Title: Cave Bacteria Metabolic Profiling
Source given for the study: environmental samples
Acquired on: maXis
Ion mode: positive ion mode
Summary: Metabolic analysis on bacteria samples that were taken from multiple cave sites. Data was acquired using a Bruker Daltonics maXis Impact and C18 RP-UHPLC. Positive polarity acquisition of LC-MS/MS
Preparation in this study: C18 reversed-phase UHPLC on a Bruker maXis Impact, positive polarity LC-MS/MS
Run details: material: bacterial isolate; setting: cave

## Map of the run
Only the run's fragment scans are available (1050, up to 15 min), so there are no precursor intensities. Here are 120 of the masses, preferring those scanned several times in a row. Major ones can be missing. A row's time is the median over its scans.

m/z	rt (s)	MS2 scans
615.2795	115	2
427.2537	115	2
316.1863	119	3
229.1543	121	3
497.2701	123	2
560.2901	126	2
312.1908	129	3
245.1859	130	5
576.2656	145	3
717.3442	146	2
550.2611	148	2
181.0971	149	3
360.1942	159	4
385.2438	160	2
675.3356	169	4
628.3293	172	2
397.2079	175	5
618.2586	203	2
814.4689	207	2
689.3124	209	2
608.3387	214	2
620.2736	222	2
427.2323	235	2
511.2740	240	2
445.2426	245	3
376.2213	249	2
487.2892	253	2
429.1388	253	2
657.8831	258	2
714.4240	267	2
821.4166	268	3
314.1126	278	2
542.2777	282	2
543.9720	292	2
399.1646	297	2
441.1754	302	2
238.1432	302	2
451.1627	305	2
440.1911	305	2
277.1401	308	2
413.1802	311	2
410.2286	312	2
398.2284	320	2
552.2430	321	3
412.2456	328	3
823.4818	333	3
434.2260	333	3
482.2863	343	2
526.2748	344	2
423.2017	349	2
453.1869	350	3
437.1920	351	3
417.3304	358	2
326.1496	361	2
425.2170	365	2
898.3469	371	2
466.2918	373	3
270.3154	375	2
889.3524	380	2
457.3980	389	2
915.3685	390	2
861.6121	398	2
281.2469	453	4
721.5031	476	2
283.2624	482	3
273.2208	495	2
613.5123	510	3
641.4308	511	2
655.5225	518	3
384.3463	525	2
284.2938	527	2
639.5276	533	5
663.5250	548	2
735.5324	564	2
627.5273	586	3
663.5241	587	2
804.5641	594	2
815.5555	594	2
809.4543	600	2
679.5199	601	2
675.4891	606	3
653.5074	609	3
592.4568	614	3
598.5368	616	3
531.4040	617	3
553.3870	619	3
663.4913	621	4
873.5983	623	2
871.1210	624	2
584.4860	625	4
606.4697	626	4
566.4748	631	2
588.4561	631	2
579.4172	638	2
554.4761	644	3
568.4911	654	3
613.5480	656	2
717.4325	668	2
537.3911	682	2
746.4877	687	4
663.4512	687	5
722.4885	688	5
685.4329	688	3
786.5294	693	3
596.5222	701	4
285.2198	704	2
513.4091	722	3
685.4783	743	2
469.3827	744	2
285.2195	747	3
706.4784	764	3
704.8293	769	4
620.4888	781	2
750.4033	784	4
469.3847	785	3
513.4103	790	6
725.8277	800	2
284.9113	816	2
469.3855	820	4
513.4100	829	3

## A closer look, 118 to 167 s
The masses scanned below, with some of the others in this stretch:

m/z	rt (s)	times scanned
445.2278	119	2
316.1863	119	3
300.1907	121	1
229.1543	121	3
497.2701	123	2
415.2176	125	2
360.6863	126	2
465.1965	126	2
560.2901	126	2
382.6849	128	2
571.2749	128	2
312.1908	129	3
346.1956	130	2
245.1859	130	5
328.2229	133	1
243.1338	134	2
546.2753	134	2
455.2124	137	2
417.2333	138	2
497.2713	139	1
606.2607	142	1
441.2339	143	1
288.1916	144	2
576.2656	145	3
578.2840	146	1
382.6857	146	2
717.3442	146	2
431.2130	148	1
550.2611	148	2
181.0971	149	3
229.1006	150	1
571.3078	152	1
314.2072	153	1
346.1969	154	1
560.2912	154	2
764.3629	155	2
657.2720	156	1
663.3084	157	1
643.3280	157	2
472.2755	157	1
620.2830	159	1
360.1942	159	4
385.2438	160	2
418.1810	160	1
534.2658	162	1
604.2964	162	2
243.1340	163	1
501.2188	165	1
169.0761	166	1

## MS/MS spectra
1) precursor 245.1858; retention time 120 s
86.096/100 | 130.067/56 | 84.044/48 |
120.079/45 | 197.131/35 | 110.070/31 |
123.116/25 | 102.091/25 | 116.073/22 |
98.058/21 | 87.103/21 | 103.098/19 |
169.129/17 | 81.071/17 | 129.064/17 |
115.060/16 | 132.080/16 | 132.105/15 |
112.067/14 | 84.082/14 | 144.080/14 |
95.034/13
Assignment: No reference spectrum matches. Formula candidates: C12H25N2O3+ 0.24. Fragments with one fitting formula: 86.096 C5H12N+, 84.082 C5H10N+, 81.071 C6H9+.

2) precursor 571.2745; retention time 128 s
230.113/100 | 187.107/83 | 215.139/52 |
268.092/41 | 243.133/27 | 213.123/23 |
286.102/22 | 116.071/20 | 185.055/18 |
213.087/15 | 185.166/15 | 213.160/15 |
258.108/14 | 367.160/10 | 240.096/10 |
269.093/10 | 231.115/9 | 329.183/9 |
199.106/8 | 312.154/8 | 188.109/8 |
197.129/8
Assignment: Likely formula C24H38N6O10 ([M+H]+, ion C24H39N6O10+). A better scan would help confirm this. (p = 0.73).
Fragment ions: 116.071 = C5H10NO2+; 185.166 = C10H21N2O+; 187.107 = C8H15N2O3+; 197.129 = C10H17N2O2+; 213.123 = C10H17N2O3+; 213.160 = C11H21N2O2+; 215.139 = C10H19N2O3+; 230.113 = C9H16N3O4+; 258.108 = C10H16N3O5+

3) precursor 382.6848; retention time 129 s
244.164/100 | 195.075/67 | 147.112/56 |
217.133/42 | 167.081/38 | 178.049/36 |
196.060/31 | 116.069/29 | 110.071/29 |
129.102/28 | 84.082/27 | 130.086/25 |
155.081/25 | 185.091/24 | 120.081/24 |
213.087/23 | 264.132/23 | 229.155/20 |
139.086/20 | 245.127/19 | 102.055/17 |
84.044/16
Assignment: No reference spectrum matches. Formula: undetermined. Fragments with one fitting formula: 102.055 C4H8NO2+, 84.082 C5H10N+.

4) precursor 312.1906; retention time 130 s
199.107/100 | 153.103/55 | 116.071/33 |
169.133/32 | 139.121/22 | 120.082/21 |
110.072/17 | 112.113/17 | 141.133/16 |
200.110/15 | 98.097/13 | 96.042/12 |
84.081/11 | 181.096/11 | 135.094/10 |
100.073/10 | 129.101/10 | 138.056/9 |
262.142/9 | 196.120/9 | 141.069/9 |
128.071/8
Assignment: Best ion formula, uncertain: C15H26N3O4+. The call may need more than this one scan. (p = 0.58).
Fragment ions: 84.081 = C5H10N+; 98.097 = C6H12N+; 110.072 = C5H8N3+; 112.113 = C7H14N+; 116.071 = C5H10NO2+; 120.082 = C8H10N+; 128.071 = C6H10NO2+; 129.101 = C6H13N2O+; 135.094 = C8H11N2+; 138.056 = C7H8NO2+; 139.121 = C8H15N2+; 141.069 = C11H9+; 153.103 = C8H13N2O+; 169.133 = C9H17N2O+; 181.096 = C9H13N2O2+; 199.107 = C9H15N2O3+

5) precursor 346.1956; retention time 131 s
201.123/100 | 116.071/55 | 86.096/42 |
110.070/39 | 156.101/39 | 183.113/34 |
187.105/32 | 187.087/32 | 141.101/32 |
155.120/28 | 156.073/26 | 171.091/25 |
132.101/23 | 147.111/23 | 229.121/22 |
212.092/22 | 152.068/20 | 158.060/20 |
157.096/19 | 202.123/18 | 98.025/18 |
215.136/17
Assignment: Likely formula C15H27N3O6 ([M+H]+, ion C15H28N3O6+). A better scan would help confirm this. (p = 0.82).
Possible structures for C15H27N3O6 [M+H]+ (probability): Glu-Val-Val, CC(C)C(NC(=O)C(NC(=O)C(N)CCC(=O)O)C(C)C)C(=O)O: 30%; not listed: 70%
Fragment ions: 86.096 = C5H12N+; 98.025 = C4H4NO2+; 110.070 = C5H8N3+; 116.071 = C5H10NO2+; 132.101 = C6H14NO2+; 141.101 = C7H13N2O+; 147.111 = C6H15N2O2+; 155.120 = C8H15N2O+; 156.101 = C8H14NO2+; 157.096 = C7H13N2O2+; 158.060 = C10H8NO+; 171.091 = C11H11N2+; 183.113 = C9H15N2O2+; 187.087 = C11H11N2O+; 201.123 = C9H17N2O3+; 212.092 = C10H14NO4+

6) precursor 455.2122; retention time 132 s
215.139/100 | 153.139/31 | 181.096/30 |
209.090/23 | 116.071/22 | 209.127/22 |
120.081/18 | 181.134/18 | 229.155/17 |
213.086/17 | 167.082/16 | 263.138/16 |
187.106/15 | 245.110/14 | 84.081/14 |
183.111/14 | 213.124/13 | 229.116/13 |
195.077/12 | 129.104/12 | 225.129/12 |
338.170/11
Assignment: Best ion formula, uncertain: C20H31N4O8+. (p = 0.83).
Possible structures for C20H32N4O9 [M+H-H2O]+ (probability): CC(C)C(NC(=O)C1CCCN1C(=O)C(CCC(=O)O)NC(=O)C(N)CCC(=O)O)C(=O)O (in silico): 14%; not listed: 86%
Fragment ions: 84.081 = C5H10N+; 116.071 = C5H10NO2+; 120.081 = C8H10N+; 129.104 = C6H13N2O+; 153.139 = C9H17N2+; 167.082 = C8H11N2O2+; 181.096 = C9H13N2O2+; 181.134 = C10H17N2O+; 187.106 = C8H15N2O3+; 195.077 = C9H11N2O3+; 209.127 = C11H17N2O2+; 213.086 = C9H13N2O4+; 213.124 = C10H17N2O3+; 215.139 = C10H19N2O3+; 225.129 = C16H17O+; 229.155 = C11H21N2O3+; 338.170 = C16H24N3O5+

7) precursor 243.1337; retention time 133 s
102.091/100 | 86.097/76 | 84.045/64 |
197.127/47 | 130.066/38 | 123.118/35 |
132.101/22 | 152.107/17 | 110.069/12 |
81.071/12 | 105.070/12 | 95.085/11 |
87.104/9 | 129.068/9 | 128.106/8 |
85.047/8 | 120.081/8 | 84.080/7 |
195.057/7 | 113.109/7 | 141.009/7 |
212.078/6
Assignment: The ion is C11H19N2O4+. (p = 1.00). Likely class: Carboxylic acids and derivatives. Possibly formed in the source.
Fragment ions: 81.071 = C6H9+; 84.045 = C4H6NO+; 84.080 = C5H10N+; 86.097 = C5H12N+; 95.085 = C7H11+; 102.091 = C5H12NO+; 105.070 = C8H9+; 113.109 = C6H13N2+; 120.081 = C8H10N+; 123.118 = C9H15+; 128.106 = C7H14NO+; 129.068 = C5H9N2O2+; 130.066 = C9H8N+; 132.101 = C6H14NO2+; 152.107 = C9H14NO+ loss of C2H5NO3; 197.127 = C10H17N2O2+ loss of CH2O2

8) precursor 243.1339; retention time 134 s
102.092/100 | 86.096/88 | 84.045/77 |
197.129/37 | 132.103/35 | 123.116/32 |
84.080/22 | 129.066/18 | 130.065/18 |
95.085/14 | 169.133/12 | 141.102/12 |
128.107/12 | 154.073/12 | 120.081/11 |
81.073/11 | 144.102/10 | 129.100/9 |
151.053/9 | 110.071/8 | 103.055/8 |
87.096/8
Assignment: The ion is C11H19N2O4+. (p = 1.00). Likely class: Carboxylic acids and derivatives.
Possible structures (probability): Pyroglutamylleucine, CC(C)CC(NC(=O)C1CCC(=O)N1)C(=O)O as [M+H]+: 22%; CC(C)CC1NC(=O)C(CCC(=O)O)NC1=O as [M+H]+: 11%; Glu-Leu, CC(C)CC(NC(=O)C(N)CCC(=O)O)C(=O)O as [M+H-H2O]+: 6%; PyroglutamylIsoleucine, CCC(C)C(NC(=O)C1CCC(=O)N1)C(=O)O as [M+H]+: 4%; not listed: 57%
Fragment ions: 84.045 = C4H6NO+; 84.080 = C5H10N+; 86.096 = C5H12N+; 95.085 = C7H11+; 102.092 = C5H12NO+; 103.055 = C8H7+; 120.081 = C8H10N+; 123.116 = C9H15+; 128.107 = C7H14NO+; 129.066 = C5H9N2O2+; 130.065 = C9H8N+; 132.103 = C6H14NO2+; 141.102 = C7H13N2O+; 144.102 = C7H14NO2+ loss of C4H5NO2; 169.133 = C9H17N2O+ loss of C2H2O3; 197.129 = C10H17N2O2+ loss of CH2O2

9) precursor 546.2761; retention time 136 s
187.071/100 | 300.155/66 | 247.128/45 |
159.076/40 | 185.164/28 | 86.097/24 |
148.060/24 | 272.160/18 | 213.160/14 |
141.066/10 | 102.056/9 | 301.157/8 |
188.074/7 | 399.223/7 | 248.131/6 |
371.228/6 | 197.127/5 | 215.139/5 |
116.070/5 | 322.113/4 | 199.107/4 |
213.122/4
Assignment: Likely formula C23H39N5O10 ([M+H]+, ion C23H40N5O10+). (p = 0.99).
Fragment ions: 86.097 = C5H12N+; 102.056 = C4H8NO2+; 116.070 = C5H10NO2+; 141.066 = C6H9N2O2+; 159.076 = C6H11N2O3+; 185.164 = C10H21N2O+; 187.071 = C7H11N2O4+; 199.107 = C9H15N2O3+; 213.160 = C11H21N2O2+; 215.139 = C10H19N2O3+; 247.128 = C10H19N2O5+; 272.160 = C12H22N3O4+; 322.113 = C12H20NO9+

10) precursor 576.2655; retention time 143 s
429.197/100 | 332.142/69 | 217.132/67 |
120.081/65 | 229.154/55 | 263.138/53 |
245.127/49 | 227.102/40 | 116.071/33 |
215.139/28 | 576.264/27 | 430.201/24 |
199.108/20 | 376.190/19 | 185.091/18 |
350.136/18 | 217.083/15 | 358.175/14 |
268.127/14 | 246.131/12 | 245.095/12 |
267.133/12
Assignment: Likely formula C27H37N5O9 ([M+H]+, ion C27H38N5O9+). (p = 0.98). Likely class: Polypeptides.
Possible structures for C27H37N5O9 [M+H]+ (probability): NC(Cc1ccccc1)C(=O)N1CCCC1C(=O)N1CCCC1C(=O)NC(CCC(=O)O)C(=O)NC(CO)C(=O)O (in silico): 10%; not listed: 90%
Fragment ions: 116.071 = C5H10NO2+; 120.081 = C8H10N+; 185.091 = C8H13N2O3+; 199.108 = C9H15N2O3+; 215.139 = C10H19N2O3+; 217.083 = C8H13N2O5+; 217.132 = C13H17N2O+; 227.102 = C10H15N2O4+; 229.154 = C11H21N2O3+; 267.133 = C13H19N2O4+; 576.264 = precursor

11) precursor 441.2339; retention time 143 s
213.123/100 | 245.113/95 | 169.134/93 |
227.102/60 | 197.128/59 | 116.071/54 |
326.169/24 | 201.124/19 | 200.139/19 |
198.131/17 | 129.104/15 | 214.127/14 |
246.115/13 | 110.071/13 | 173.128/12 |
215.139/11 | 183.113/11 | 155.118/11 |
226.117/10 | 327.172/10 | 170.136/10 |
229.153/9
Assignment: Likely formula C20H32N4O7 ([M+H]+, ion C20H33N4O7+). (p = 0.96).
Possible structures for C20H32N4O7 [M+H]+ (probability): CC(C)C(NC(=O)C1CCCN1)C(=O)NC(CCC(=O)O)C(=O)N1CCCC1C(=O)O (in silico): 10%; not listed: 90%
Fragment ions: 110.071 = C5H8N3+; 116.071 = C5H10NO2+; 129.104 = C6H13N2O+; 155.118 = C8H15N2O+; 169.134 = C9H17N2O+; 173.128 = C8H17N2O2+; 183.113 = C9H15N2O2+; 197.128 = C10H17N2O2+; 200.139 = C9H18N3O2+; 201.124 = C9H17N2O3+; 213.123 = C10H17N2O3+; 215.139 = C10H19N2O3+; 227.102 = C10H15N2O4+; 229.153 = C11H21N2O3+; 245.113 = C10H17N2O5+; 326.169 = C15H24N3O5+

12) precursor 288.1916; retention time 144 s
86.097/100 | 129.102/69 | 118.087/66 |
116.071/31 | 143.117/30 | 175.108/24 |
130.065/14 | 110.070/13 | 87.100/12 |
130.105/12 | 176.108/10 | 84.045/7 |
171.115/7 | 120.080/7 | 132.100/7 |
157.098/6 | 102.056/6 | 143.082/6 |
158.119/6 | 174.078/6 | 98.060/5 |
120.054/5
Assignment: Likely formula C13H25N3O4 ([M+H]+, ion C13H26N3O4+). (p = 0.90). Likely class: Polypeptides.
Possible structures for C13H25N3O4 [M+H]+ (probability): Ile-Gly-Val, CCC(C)C(N)C(=O)NCC(=O)NC(C(=O)O)C(C)C: 13%; Leu-Gly-Val, CC(C)CC(N)C(=O)NCC(=O)NC(C(=O)O)C(C)C: 11%; not listed: 76%
Fragment ions: 84.045 = C4H6NO+; 86.097 = C5H12N+; 98.060 = C5H8NO+; 102.056 = C4H8NO2+; 110.070 = C5H8N3+; 116.071 = C5H10NO2+; 118.087 = C5H12NO2+; 120.080 = C8H10N+; 129.102 = C6H13N2O+; 130.065 = C9H8N+; 132.100 = C6H14NO2+; 143.082 = C6H11N2O2+; 143.117 = C7H15N2O+; 157.098 = C7H13N2O2+; 158.119 = C8H16NO2+; 174.078 = C7H12NO4+; 175.108 = C7H15N2O3+; 176.108 = C11H14NO+

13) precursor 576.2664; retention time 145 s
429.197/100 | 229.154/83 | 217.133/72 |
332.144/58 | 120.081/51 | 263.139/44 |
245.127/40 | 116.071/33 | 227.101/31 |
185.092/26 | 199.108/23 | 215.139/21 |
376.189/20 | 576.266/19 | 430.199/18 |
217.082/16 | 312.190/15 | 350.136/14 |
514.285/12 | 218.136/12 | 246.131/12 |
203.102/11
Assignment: Likely formula C27H37N5O9 ([M+H]+, ion C27H38N5O9+). (p = 0.98). Likely class: Polypeptides.
Possible structures for C27H37N5O9 [M+H]+ (probability): NC(Cc1ccccc1)C(=O)N1CCCC1C(=O)N1CCCC1C(=O)NC(CCC(=O)O)C(=O)NC(CO)C(=O)O (in silico): 10%; not listed: 90%
Fragment ions: 116.071 = C5H10NO2+; 120.081 = C8H10N+; 185.092 = C8H13N2O3+; 199.108 = C9H15N2O3+; 203.102 = C8H15N2O4+; 215.139 = C10H19N2O3+; 217.082 = C8H13N2O5+; 217.133 = C13H17N2O+; 229.154 = C11H21N2O3+; 263.139 = C14H19N2O3+; 576.266 = precursor

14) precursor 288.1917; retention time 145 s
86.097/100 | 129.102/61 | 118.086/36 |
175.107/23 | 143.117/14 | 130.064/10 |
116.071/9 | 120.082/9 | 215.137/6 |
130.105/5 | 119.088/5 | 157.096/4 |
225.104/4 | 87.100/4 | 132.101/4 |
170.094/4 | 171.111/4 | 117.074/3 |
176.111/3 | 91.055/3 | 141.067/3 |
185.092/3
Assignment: Likely formula C13H25N3O4 ([M+H]+, ion C13H26N3O4+). (p = 0.95).
Possible structures for C13H25N3O4 [M+H]+ (probability): Gly-Val-Leu, CC(C)CC(NC(=O)C(NC(=O)CN)C(C)C)C(=O)O: 10%; Gly-Leu-Val, CC(C)CC(NC(=O)CN)C(=O)NC(C(=O)O)C(C)C: 8%; Leu-Gly-Val, CC(C)CC(N)C(=O)NCC(=O)NC(C(=O)O)C(C)C: 7%; Gly-Ile-Val, CCC(C)C(NC(=O)CN)C(=O)NC(C(=O)O)C(C)C: 6%; Gly-Val-Ile, CCC(C)C(NC(=O)C(NC(=O)CN)C(C)C)C(=O)O: 5%; not listed: 64%
Fragment ions: 86.097 = C5H12N+; 116.071 = C5H10NO2+; 118.086 = C5H12NO2+; 120.082 = C8H10N+; 129.102 = C6H13N2O+; 130.064 = C9H8N+; 132.101 = C6H14NO2+; 143.117 = C7H15N2O+; 157.096 = C7H13N2O2+; 175.107 = C7H15N2O3+

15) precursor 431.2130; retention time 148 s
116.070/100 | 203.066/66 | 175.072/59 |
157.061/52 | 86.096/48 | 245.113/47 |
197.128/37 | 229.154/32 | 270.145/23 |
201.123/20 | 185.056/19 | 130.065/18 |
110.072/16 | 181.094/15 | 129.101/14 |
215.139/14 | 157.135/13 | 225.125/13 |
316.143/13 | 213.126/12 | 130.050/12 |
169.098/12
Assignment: Likely formula C18H30N4O8 ([M+H]+, ion C18H31N4O8+). (p = 0.94).
Fragment ions: 86.096 = C5H12N+; 110.072 = C5H8N3+; 116.070 = C5H10NO2+; 129.101 = C6H13N2O+; 130.050 = C5H8NO3+; 130.065 = C9H8N+; 157.061 = C6H9N2O3+; 157.135 = C8H17N2O+; 169.098 = C8H13N2O2+; 175.072 = C6H11N2O4+; 181.094 = C4H13N4O4+; 185.056 = C7H9N2O4+; 197.128 = C10H17N2O2+; 201.123 = C9H17N2O3+; 203.066 = C7H11N2O5+; 213.126 = C15H17O+; 215.139 = C10H19N2O3+; 229.154 = C11H21N2O3+; 245.113 = C10H17N2O5+; 270.145 = C12H20N3O4+

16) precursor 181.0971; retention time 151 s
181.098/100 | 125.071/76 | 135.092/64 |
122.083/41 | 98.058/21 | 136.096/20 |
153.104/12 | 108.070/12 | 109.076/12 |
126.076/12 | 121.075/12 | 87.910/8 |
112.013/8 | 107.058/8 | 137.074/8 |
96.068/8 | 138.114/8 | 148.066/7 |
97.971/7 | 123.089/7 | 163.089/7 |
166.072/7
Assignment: The ion is C9H13N2O2+. Possibly formed in the source. (p = 0.95).
Fragment ions: 109.076 = C6H9N2+ loss of C3H4O2; 121.075 = C7H9N2+ loss of C2H4O2; 125.071 = C6H9N2O+ loss of C3H4O; 135.092 = C8H11N2+ loss of CH2O2; 153.104 = C8H13N2O+ loss of CO; 181.098 = precursor

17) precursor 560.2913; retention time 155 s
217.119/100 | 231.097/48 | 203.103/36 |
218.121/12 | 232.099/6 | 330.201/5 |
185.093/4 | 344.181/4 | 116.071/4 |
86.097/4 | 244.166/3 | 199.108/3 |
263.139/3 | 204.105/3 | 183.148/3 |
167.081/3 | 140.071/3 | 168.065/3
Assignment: Likely formula C24H41N5O10 ([M+H]+, ion C24H42N5O10+). (p = 0.99). Likely class: Polypeptides.
Possible structures for C24H41N5O10 [M+H]+ (probability): CCC(C)C(NC(=O)C(CCC(=O)O)NC(=O)C(N)C(C)O)C(=O)N1CCCC1C(=O)NC(C(=O)O)C(C)O (in silico): 12%; CC(C)CC(NC(=O)C(CCC(=O)O)NC(=O)C(N)C(C)O)C(=O)N1CCCC1C(=O)NC(C(=O)O)C(C)O (in silico): 7%; not listed: 81%
Fragment ions: 185.093 = C8H13N2O3+; 203.103 = C8H15N2O4+; 217.119 = C9H17N2O4+; 231.097 = C9H15N2O5+

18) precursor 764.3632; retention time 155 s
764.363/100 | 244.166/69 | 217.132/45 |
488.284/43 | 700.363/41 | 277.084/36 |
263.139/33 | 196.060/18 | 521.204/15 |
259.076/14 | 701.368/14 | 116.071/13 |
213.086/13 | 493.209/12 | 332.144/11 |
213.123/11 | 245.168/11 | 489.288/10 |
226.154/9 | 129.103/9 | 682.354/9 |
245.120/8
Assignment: Likely formula C35H53N7O10S ([M+H]+, ion C35H54N7O10S+). (p = 0.93).
Fragment ions: 116.071 = C5H10NO2+; 129.103 = C6H13N2O+; 213.123 = C10H17N2O3+; 226.154 = C11H20N3O2+; 244.166 = C11H22N3O3+; 263.139 = C14H19N2O3+; 764.363 = precursor

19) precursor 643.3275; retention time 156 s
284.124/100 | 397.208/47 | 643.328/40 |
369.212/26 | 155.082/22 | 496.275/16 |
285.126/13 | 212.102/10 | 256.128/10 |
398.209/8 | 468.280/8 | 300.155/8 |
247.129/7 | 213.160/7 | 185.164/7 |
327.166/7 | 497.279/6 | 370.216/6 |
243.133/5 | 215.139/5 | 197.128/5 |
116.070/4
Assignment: Likely formula C28H46N6O11 ([M+H]+, ion C28H47N6O11+). (p = 0.96). Likely class: Polypeptides.
Fragment ions: 116.070 = C5H10NO2+; 155.082 = C7H11N2O2+; 185.164 = C10H21N2O+; 197.128 = C10H17N2O2+; 212.102 = C9H14N3O3+; 213.160 = C11H21N2O2+; 215.139 = C10H19N2O3+; 284.124 = C12H18N3O5+; 643.328 = precursor

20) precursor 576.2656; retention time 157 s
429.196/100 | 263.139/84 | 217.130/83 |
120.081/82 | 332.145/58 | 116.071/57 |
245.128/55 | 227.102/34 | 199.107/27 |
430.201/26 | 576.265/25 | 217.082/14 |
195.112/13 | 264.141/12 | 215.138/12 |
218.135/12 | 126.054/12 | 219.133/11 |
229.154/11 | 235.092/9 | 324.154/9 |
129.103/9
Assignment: Likely formula C27H37N5O9 ([M+H]+, ion C27H38N5O9+). (p = 0.98). Likely class: Polypeptides.
Possible structures for C27H37N5O9 [M+H]+ (probability): NC(Cc1ccccc1)C(=O)N1CCCC1C(=O)N1CCCC1C(=O)NC(CCC(=O)O)C(=O)NC(CO)C(=O)O (in silico): 10%; not listed: 90%
Fragment ions: 116.071 = C5H10NO2+; 120.081 = C8H10N+; 126.054 = C6H8NO2+; 129.103 = C6H13N2O+; 195.112 = C10H15N2O2+; 199.107 = C9H15N2O3+; 215.138 = C10H19N2O3+; 217.082 = C8H13N2O5+; 217.130 = C8H17N4O3+; 227.102 = C10H15N2O4+; 229.154 = C11H21N2O3+; 235.092 = C8H15N2O6+; 245.128 = C14H17N2O2+; 263.139 = C14H19N2O3+; 576.265 = precursor

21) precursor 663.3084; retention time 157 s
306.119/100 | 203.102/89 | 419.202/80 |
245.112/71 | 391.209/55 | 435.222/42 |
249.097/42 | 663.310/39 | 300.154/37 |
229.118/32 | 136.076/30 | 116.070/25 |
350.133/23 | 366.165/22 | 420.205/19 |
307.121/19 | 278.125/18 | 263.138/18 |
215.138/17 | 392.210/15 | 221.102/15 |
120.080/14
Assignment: Best ion formula, uncertain: C29H43N8O10+. The call may need more than this one scan. (p = 0.59).
Fragment ions: 116.070 = C5H10NO2+; 120.080 = C8H10N+; 136.076 = C8H10NO+; 663.310 = precursor

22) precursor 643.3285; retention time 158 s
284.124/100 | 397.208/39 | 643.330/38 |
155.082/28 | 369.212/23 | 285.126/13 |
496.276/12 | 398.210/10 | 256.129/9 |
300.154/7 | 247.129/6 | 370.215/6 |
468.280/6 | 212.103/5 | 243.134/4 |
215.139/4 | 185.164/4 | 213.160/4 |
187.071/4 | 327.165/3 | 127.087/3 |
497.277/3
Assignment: Likely formula C28H46N6O11 ([M+H]+, ion C28H47N6O11+). (p = 0.96). Likely class: Polypeptides.
Fragment ions: 155.082 = C7H11N2O2+; 185.164 = C10H21N2O+; 212.103 = C9H14N3O3+; 215.139 = C10H19N2O3+; 256.129 = C11H18N3O4+; 284.124 = C12H18N3O5+; 643.330 = precursor

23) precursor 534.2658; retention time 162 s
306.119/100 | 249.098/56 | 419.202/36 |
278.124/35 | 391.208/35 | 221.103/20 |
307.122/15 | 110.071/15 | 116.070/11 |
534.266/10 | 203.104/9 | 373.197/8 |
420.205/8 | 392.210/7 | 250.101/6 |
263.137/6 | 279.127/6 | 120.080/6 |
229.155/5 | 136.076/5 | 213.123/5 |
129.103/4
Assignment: Likely formula C24H35N7O7 ([M+H]+, ion C24H36N7O7+). (p = 0.99). Likely class: Polypeptides.
Fragment ions: 110.071 = C5H8N3+; 116.070 = C5H10NO2+; 120.080 = C8H10N+; 129.103 = C6H13N2O+; 136.076 = C8H10NO+; 213.123 = C10H17N2O3+; 229.155 = C11H21N2O3+; 534.266 = precursor

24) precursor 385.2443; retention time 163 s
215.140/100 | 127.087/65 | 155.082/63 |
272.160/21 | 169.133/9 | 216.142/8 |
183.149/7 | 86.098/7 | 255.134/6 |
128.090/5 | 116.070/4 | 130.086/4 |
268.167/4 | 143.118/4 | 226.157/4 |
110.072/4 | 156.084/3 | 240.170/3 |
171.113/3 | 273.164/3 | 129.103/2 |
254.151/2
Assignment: Likely formula C18H32N4O5 ([M+H]+, ion C18H33N4O5+). (p = 0.99). Likely class: Polypeptides.
Possible structures for C18H32N4O5 [M+H]+ (probability): CC(C)CC(N)C(=O)NCC(=O)N1CCCC1C(=O)NC(C(=O)O)C(C)C (in silico): 9%; CCC(C)C(N)C(=O)NCC(=O)N1CCCC1C(=O)NC(C(=O)O)C(C)C (in silico): 7%; not listed: 84%
Fragment ions: 86.098 = C5H12N+; 116.070 = C5H10NO2+; 127.087 = C6H11N2O+; 130.086 = C6H12NO2+; 155.082 = C7H11N2O2+; 169.133 = C9H17N2O+; 183.149 = C10H19N2O+; 215.140 = C10H19N2O3+; 255.134 = C12H19N2O4+; 268.167 = C13H22N3O3+; 272.160 = C12H22N3O4+

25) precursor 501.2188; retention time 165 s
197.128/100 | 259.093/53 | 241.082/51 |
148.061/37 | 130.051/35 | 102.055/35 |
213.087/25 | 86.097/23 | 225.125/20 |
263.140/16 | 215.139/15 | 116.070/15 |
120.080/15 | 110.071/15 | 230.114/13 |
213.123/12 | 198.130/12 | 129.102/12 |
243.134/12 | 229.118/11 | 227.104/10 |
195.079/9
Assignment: The ion is C21H33N4O10+. (p = 0.94). Likely class: Polypeptides.
Fragment ions: 86.097 = C5H12N+; 102.055 = C4H8NO2+; 110.071 = C5H8N3+; 116.070 = C5H10NO2+; 120.080 = C8H10N+; 129.102 = C6H13N2O+; 130.051 = C5H8NO3+; 148.061 = C5H10NO4+; 197.128 = C10H17N2O2+; 213.087 = C9H13N2O4+; 213.123 = C10H17N2O3+; 215.139 = C10H19N2O3+; 225.125 = C11H17N2O3+; 227.104 = C10H15N2O4+; 229.118 = C10H17N2O4+; 230.114 = C9H16N3O4+; 241.082 = C10H13N2O5+; 243.134 = C11H19N2O4+; 259.093 = C10H15N2O6+; 263.140 = C14H19N2O3+

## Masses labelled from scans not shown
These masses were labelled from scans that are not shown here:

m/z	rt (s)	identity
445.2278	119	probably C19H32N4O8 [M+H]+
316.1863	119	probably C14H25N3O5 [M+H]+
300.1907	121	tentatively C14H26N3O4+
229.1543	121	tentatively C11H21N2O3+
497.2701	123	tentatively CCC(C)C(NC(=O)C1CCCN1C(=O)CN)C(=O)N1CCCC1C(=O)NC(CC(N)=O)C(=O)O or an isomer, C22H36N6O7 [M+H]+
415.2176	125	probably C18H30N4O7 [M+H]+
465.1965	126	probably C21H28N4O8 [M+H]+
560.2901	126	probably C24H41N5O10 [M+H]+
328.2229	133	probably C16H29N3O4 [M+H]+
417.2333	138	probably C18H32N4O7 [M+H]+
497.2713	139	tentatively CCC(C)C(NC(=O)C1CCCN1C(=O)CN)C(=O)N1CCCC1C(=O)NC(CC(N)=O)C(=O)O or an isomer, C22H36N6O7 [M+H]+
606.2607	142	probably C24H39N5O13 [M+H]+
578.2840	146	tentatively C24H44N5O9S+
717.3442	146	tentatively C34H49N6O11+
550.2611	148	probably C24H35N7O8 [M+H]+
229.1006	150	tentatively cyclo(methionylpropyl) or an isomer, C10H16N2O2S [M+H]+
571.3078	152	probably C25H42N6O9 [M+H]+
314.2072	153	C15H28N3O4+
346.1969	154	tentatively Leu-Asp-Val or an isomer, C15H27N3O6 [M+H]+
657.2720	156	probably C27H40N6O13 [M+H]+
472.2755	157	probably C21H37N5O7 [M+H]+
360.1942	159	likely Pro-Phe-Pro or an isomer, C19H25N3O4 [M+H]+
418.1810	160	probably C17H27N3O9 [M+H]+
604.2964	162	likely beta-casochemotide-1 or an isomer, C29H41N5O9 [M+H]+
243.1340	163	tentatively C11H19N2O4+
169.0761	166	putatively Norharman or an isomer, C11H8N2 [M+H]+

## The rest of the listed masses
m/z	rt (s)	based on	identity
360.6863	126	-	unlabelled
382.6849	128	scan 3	unlabelled
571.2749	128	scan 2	probably C24H38N6O10 [M+H]+
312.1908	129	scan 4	tentatively C15H26N3O4+
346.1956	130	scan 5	probably C15H27N3O6 [M+H]+
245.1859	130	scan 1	unlabelled
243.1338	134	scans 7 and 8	C11H19N2O4+
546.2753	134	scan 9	probably C23H39N5O10 [M+H]+
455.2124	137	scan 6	tentatively C20H31N4O8+
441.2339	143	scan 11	probably C20H32N4O7 [M+H]+
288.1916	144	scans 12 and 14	probably C13H25N3O4 [M+H]+
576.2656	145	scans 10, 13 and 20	probably C27H37N5O9 [M+H]+
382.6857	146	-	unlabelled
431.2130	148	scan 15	probably C18H30N4O8 [M+H]+
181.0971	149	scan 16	C9H13N2O2+
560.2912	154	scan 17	probably C24H41N5O10 [M+H]+
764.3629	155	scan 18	probably C35H53N7O10S [M+H]+
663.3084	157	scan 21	tentatively C29H43N8O10+
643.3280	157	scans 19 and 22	probably C28H46N6O11 [M+H]+
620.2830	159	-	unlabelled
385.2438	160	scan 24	probably C18H32N4O5 [M+H]+
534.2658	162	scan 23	probably C24H35N7O7 [M+H]+
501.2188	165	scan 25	C21H33N4O10+